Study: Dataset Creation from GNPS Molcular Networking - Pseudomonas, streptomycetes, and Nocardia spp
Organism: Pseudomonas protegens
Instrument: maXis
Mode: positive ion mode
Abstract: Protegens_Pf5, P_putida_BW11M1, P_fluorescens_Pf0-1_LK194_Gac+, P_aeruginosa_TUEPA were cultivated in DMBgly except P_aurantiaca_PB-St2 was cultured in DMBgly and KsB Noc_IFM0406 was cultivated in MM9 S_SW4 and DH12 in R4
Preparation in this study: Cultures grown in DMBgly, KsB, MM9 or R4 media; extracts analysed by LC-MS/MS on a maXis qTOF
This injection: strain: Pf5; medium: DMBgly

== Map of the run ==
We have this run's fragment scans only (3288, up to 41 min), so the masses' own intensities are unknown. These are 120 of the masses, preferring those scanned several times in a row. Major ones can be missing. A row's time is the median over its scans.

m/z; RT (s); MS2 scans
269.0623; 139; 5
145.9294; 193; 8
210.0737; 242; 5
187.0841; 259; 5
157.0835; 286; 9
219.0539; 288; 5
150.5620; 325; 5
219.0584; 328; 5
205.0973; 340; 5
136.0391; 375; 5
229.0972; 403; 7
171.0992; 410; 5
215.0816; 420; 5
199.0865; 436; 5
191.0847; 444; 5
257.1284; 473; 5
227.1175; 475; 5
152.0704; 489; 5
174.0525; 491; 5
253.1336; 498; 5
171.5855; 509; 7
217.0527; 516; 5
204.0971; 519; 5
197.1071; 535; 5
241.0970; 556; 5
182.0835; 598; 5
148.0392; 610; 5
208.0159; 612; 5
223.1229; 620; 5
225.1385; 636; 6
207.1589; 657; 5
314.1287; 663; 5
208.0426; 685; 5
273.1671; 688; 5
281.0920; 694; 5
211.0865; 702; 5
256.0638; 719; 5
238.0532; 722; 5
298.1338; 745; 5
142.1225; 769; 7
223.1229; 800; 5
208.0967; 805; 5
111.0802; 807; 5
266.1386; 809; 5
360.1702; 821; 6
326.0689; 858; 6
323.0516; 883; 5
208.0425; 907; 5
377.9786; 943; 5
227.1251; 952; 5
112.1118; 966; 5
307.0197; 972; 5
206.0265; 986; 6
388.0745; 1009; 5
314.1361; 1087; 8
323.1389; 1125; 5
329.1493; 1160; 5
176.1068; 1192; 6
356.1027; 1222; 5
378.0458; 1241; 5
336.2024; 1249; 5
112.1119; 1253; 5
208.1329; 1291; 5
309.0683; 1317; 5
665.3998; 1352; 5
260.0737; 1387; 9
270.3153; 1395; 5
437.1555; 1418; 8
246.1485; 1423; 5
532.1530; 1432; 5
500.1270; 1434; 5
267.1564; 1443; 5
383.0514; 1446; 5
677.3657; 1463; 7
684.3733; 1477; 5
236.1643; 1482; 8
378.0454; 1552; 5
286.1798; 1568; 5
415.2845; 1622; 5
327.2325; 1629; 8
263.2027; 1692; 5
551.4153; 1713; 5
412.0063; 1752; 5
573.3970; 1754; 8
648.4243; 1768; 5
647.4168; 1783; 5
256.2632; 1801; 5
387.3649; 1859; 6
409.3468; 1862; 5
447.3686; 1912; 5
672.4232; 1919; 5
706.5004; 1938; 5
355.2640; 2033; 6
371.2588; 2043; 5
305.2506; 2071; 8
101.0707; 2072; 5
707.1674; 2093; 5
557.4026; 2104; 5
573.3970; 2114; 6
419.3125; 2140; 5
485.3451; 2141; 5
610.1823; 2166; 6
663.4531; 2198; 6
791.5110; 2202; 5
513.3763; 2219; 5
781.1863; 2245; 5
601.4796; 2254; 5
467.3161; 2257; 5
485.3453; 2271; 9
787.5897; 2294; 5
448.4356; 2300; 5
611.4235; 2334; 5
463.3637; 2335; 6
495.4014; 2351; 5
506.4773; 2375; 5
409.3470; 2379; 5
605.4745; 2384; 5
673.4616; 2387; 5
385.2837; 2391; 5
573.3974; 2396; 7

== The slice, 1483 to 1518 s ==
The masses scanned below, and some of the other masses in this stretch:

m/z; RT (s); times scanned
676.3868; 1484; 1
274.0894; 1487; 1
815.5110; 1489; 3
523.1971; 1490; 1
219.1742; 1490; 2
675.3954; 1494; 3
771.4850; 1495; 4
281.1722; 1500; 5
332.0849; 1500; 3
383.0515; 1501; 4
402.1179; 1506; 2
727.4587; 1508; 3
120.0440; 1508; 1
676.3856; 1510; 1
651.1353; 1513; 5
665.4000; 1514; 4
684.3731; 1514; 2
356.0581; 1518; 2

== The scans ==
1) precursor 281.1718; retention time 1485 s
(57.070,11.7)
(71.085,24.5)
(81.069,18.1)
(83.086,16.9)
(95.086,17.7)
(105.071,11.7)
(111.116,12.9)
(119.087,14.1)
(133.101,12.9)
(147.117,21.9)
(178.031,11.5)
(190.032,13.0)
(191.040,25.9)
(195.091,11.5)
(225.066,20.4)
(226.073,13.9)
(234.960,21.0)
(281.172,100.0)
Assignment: Best ion formula, uncertain: C14H26NaO4+. This spectrum alone may not be enough to confirm it.

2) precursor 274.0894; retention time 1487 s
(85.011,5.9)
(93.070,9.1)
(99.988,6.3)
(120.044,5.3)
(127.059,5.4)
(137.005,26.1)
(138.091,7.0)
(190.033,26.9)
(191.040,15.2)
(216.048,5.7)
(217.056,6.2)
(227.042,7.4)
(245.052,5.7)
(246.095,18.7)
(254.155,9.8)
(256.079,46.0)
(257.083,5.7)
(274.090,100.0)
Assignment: Likely formula C15H15NO2S ([M+H]+, ion C15H16NO2S+). Confidence 0.92.
Peak assignments: 85.011: C4H5S+ | 93.070: C7H9+ | 127.059: C7H11S+ | 137.005: C7H5OS+ | 138.091: C8H12NO+ | 190.033: C10H8NOS+ | 191.040: C10H9NOS+• | 216.048: C12H10NOS+ | 217.056: C12H11NOS+• | 245.052: C13H11NO2S+• | 246.095: C14H16NOS+ | 256.079: C15H14NOS+ | 274.090: C15H16NO2S+ (precursor)

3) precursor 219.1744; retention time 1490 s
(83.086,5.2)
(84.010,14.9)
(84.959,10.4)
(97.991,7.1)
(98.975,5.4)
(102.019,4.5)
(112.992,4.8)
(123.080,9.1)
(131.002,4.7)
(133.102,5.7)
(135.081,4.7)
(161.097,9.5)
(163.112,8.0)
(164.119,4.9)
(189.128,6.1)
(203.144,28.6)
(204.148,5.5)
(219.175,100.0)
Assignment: Best ion formula, uncertain: C15H23O+.

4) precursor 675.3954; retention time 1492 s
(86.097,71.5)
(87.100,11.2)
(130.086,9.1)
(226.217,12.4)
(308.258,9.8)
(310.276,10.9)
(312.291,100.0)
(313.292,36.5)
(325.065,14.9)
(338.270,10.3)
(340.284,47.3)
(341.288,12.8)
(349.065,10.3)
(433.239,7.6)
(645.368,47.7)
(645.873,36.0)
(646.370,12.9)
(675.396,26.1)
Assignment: Small ions: 86.097 C5H12N+.

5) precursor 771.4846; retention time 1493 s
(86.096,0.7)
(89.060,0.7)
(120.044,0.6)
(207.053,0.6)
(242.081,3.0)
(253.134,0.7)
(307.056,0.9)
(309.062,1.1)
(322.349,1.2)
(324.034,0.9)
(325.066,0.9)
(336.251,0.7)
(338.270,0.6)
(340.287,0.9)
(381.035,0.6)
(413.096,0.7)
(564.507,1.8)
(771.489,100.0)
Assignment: Small ions: 89.060 C4H9O2+, 86.096 C5H12N+.

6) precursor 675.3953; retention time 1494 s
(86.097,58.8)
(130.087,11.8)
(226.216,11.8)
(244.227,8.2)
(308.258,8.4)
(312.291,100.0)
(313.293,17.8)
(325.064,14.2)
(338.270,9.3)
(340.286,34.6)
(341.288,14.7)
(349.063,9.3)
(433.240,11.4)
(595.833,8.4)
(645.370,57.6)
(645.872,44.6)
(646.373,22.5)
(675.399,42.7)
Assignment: Small ions: 130.087 C6H12NO2+, 86.097 C5H12N+.

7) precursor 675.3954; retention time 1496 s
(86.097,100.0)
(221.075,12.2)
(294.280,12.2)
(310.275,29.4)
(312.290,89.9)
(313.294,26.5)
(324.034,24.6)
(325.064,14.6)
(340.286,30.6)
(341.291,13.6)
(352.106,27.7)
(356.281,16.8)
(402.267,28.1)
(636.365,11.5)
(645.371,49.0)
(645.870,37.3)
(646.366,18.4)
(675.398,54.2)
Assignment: Small ions: 86.097 C5H12N+.

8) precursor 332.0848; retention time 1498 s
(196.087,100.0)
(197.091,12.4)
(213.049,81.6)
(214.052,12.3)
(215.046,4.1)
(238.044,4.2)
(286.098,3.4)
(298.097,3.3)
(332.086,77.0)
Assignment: Best ion formula, uncertain: C19H14N3OS+. Confidence 0.66.
Peak assignments: 196.087: C12H10N3+ | 213.049: C12H9N2S+ | 238.044: C13H8N3S+ | 332.086: C19H14N3OS+ (precursor)

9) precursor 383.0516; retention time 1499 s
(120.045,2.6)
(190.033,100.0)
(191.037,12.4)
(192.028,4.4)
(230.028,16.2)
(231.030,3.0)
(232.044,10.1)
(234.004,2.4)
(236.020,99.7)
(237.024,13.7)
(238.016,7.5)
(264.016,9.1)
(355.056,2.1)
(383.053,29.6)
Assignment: Likely formula C19H14N2O3S2 ([M+H]+, ion C19H15N2O3S2+). Confidence 0.87.
Structure candidates for C19H14N2O3S2 [M+H]+, most likely first: O=C1N=C(c2ccccc2O)SC1Cc1csc(-c2ccccc2O)n1 (in silico): 8% | O=C1N=C(c2ccc(O)cc2)SC1Cc1csc(-c2ccc(O)cc2)n1 (in silico): 3% | other: 89%
Peak assignments: 190.033: C10H8NOS+ | 230.028: C12H8NO2S+ | 232.044: C12H10NO2S+ | 236.020: C11H10NOS2+ | 264.016: C12H10NO2S2+

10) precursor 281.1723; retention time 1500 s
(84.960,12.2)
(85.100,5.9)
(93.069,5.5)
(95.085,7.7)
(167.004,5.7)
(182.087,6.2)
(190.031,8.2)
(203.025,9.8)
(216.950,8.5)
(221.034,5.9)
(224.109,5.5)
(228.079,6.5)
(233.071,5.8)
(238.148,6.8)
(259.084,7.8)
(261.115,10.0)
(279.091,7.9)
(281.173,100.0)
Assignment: Best ion formula, uncertain: C14H26NaO4+. This spectrum alone may not be enough to confirm it.

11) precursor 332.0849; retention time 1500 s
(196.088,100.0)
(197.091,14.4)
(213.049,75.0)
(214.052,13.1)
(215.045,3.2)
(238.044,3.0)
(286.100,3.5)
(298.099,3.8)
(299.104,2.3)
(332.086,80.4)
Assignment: Best ion formula, uncertain: C19H14N3OS+. Confidence 0.66.
Peak assignments: 196.088: C12H10N3+ | 213.049: C12H9N2S+ | 332.086: C19H14N3OS+ (precursor)

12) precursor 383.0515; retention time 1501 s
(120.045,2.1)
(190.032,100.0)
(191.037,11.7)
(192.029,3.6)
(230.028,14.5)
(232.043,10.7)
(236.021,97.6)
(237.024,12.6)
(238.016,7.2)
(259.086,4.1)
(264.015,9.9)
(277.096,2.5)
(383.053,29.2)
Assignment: Likely formula C19H14N2O3S2 ([M+H]+, ion C19H15N2O3S2+). Confidence 0.87.
Structure candidates for C19H14N2O3S2 [M+H]+, most likely first: O=C1N=C(c2ccccc2O)SC1Cc1csc(-c2ccccc2O)n1 (in silico): 8% | O=C1N=C(c2ccc(O)cc2)SC1Cc1csc(-c2ccc(O)cc2)n1 (in silico): 3% | other: 89%
Peak assignments: 190.032: C10H8NOS+ | 230.028: C12H8NO2S+ | 232.043: C12H10NO2S+ | 236.021: C11H10NOS2+ | 264.015: C12H10NO2S2+ | 383.053: C19H15N2O3S2+ (precursor)

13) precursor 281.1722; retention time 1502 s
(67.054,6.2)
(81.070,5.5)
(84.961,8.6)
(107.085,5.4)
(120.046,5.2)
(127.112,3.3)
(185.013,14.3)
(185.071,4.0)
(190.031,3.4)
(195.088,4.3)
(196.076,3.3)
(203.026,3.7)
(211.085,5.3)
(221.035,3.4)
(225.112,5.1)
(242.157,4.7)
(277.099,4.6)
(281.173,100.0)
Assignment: Small ions: 127.112 C8H15O+, 81.070 C6H9+, 67.054 C5H7+.

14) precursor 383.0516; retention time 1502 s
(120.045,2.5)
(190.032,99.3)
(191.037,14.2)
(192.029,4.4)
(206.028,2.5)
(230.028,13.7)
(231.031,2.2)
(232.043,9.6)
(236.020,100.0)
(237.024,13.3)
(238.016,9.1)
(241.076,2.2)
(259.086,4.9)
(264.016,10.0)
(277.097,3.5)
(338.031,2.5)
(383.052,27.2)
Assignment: Likely formula C19H14N2O3S2 ([M+H]+, ion C19H15N2O3S2+). Confidence 0.87.
Structure candidates for C19H14N2O3S2 [M+H]+, most likely first: O=C1N=C(c2ccccc2O)SC1Cc1csc(-c2ccccc2O)n1 (in silico): 8% | O=C1N=C(c2ccc(O)cc2)SC1Cc1csc(-c2ccc(O)cc2)n1 (in silico): 3% | other: 89%
Peak assignments: 190.032: C10H8NOS+ | 230.028: C12H8NO2S+ | 232.043: C12H10NO2S+ | 236.020: C11H10NOS2+ | 259.086: C17H11N2O+ | 264.016: C12H10NO2S2+

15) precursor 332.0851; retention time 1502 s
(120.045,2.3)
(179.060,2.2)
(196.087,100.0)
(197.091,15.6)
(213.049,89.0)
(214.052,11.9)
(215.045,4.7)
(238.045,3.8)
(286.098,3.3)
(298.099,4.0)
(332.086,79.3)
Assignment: Best ion formula, uncertain: C19H14N3OS+. Confidence 0.66.
Peak assignments: 196.087: C12H10N3+ | 213.049: C12H9N2S+ | 332.086: C19H14N3OS+ (precursor)

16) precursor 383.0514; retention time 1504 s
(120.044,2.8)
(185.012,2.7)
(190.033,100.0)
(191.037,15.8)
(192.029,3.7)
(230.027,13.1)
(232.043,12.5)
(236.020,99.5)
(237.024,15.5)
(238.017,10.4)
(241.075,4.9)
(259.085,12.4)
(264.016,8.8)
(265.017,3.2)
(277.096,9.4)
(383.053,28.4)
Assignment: Likely formula C19H14N2O3S2 ([M+H]+, ion C19H15N2O3S2+). Confidence 0.86.
Structure candidates for C19H14N2O3S2 [M+H]+, most likely first: O=C1N=C(c2ccccc2O)SC1Cc1csc(-c2ccccc2O)n1 (in silico): 8% | O=C1N=C(c2ccc(O)cc2)SC1Cc1csc(-c2ccc(O)cc2)n1 (in silico): 3% | other: 89%
Peak assignments: 190.033: C10H8NOS+ | 230.027: C12H8NO2S+ | 232.043: C12H10NO2S+ | 236.020: C11H10NOS2+ | 264.016: C12H10NO2S2+ | 383.053: C19H15N2O3S2+ (precursor)

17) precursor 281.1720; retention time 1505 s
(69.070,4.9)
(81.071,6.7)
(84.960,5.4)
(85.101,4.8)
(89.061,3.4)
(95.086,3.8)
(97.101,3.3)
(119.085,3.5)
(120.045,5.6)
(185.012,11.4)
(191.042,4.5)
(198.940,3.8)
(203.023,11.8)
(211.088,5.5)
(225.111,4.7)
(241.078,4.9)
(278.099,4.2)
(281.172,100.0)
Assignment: Losses from the precursor: C4H8 to 225.111. Small ions: 97.101 C7H13+, 95.086 C7H11+, 85.101 C6H13+, 81.071 C6H9+, 69.070 C5H9+.

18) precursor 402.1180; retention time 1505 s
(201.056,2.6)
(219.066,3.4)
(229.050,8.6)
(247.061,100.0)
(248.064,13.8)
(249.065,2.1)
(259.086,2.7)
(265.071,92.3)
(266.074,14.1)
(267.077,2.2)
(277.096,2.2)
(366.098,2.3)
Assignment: Best ion formula, uncertain: C20H20NO8+. Confidence 0.63.
Peak assignments: 229.050: C13H9O4+ | 247.061: C13H11O5+ | 265.071: C13H13O6+

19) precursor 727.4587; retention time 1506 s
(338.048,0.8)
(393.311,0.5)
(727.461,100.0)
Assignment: Composition C37H68NaO12+; not identified further. Another ion of the same compound would help confirm this.

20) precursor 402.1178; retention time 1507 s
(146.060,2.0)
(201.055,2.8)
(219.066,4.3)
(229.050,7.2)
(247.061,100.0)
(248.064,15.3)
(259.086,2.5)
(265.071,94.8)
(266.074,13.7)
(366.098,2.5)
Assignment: Best ion formula, uncertain: C20H20NO8+. Confidence 0.63.
Peak assignments: 219.066: C12H11O4+ | 229.050: C13H9O4+ | 247.061: C13H11O5+ | 265.071: C13H13O6+

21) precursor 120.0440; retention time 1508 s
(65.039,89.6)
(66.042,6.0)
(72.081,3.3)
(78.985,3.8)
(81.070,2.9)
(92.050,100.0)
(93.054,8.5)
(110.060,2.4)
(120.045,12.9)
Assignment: Tentatively 2-Aminobenzoic acid, Nc1ccccc1C(=O)O (C7H7NO2, [M+H-H2O]+). Another ion of the same compound would help confirm this. Confidence 0.59.
Peak assignments: 65.039: C5H5+ | 92.050: C6H6N+ | 120.045: C7H6NO+ (precursor)

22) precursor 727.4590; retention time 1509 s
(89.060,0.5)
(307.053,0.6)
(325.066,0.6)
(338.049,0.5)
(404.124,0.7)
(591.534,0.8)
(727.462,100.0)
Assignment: Best ion formula, uncertain: C37H68NaO12+. Another ion of the same compound would help confirm this.

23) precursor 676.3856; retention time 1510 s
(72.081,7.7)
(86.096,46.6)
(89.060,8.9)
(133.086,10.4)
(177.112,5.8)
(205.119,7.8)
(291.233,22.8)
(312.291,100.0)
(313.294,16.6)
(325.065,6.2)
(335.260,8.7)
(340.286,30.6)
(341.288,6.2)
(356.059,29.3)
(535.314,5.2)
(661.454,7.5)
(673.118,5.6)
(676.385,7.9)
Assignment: Small ions: 133.086 C6H13O3+, 89.060 C4H9O2+, 86.096 C5H12N+, 72.081 C4H10N+.

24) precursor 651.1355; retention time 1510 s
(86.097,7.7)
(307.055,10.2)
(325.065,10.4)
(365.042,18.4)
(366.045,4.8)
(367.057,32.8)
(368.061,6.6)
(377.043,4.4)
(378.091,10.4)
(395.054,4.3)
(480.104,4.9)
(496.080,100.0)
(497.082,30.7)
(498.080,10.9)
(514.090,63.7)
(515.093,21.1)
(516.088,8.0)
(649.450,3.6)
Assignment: Likely formula C34H26N4O6S2 ([M+H]+, ion C34H27N4O6S2+). Confidence 0.98.
Peak assignments: 86.097: C5H12N+ | 496.080: C27H18N3O3S2+ | 514.090: C27H20N3O4S2+

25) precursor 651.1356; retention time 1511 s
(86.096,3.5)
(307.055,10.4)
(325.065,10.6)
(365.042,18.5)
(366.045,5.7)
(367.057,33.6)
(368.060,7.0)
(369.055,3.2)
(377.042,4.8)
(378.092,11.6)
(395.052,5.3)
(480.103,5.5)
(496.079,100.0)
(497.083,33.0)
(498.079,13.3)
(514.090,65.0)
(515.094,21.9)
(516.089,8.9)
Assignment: Likely formula C34H26N4O6S2 ([M+H]+, ion C34H27N4O6S2+). Confidence 0.98.
Peak assignments: 480.103: C27H18N3O4S+ | 496.079: C27H18N3O3S2+ | 514.090: C27H20N3O4S2+

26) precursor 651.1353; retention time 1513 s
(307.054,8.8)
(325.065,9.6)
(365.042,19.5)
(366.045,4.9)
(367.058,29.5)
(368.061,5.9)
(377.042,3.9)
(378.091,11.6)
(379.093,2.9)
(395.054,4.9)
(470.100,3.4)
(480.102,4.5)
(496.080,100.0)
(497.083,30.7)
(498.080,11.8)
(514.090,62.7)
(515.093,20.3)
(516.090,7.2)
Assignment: Likely formula C34H26N4O6S2 ([M+H]+, ion C34H27N4O6S2+). Confidence 0.98. Class: Benzene and substituted derivatives.
Peak assignments: 480.102: C27H18N3O4S+ | 496.080: C27H18N3O3S2+ | 514.090: C27H20N3O4S2+

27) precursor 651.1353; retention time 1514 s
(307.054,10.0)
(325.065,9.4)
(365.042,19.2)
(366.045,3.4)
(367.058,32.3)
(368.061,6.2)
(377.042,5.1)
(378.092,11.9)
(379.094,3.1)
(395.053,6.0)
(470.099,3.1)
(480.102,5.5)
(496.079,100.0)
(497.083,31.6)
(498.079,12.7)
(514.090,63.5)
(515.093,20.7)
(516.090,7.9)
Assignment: Likely formula C34H26N4O6S2 ([M+H]+, ion C34H27N4O6S2+). Confidence 0.98.
Peak assignments: 480.102: C27H18N3O4S+ | 496.079: C27H18N3O3S2+ | 514.090: C27H20N3O4S2+ | 516.090: C31H18NO5S+

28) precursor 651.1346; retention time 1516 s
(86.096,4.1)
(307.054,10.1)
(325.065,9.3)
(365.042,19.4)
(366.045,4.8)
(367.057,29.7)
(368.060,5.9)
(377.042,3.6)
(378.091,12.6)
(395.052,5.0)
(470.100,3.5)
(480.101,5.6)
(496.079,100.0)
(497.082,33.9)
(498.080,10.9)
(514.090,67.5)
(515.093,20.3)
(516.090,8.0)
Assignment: Likely formula C34H26N4O6S2 ([M+H]+, ion C34H27N4O6S2+). Confidence 0.98.
Peak assignments: 86.096: C5H12N+ | 480.101: C27H18N3O4S+ | 496.079: C27H18N3O3S2+ | 514.090: C27H20N3O4S2+ | 516.090: C31H18NO5S+

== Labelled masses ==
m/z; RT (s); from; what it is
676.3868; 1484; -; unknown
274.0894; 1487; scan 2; probably C15H15NO2S [M+H]+
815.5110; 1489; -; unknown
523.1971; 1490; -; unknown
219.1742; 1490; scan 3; tentatively C15H23O+
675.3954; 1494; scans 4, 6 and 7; unknown
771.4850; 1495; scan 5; unknown
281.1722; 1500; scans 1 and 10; tentatively C14H26NaO4+
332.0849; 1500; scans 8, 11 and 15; tentatively C19H14N3OS+
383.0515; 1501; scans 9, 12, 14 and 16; probably C19H14N2O3S2 [M+H]+
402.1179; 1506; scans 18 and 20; tentatively C20H20NO8+
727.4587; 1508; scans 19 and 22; probably C37H68NaO12+
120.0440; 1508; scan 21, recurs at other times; tentatively 2-Aminobenzoic acid, C7H7NO2 [M+H-H2O]+ (perhaps background, or a peak's tail)
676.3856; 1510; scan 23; unknown
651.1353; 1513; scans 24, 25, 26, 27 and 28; probably C34H26N4O6S2 [M+H]+
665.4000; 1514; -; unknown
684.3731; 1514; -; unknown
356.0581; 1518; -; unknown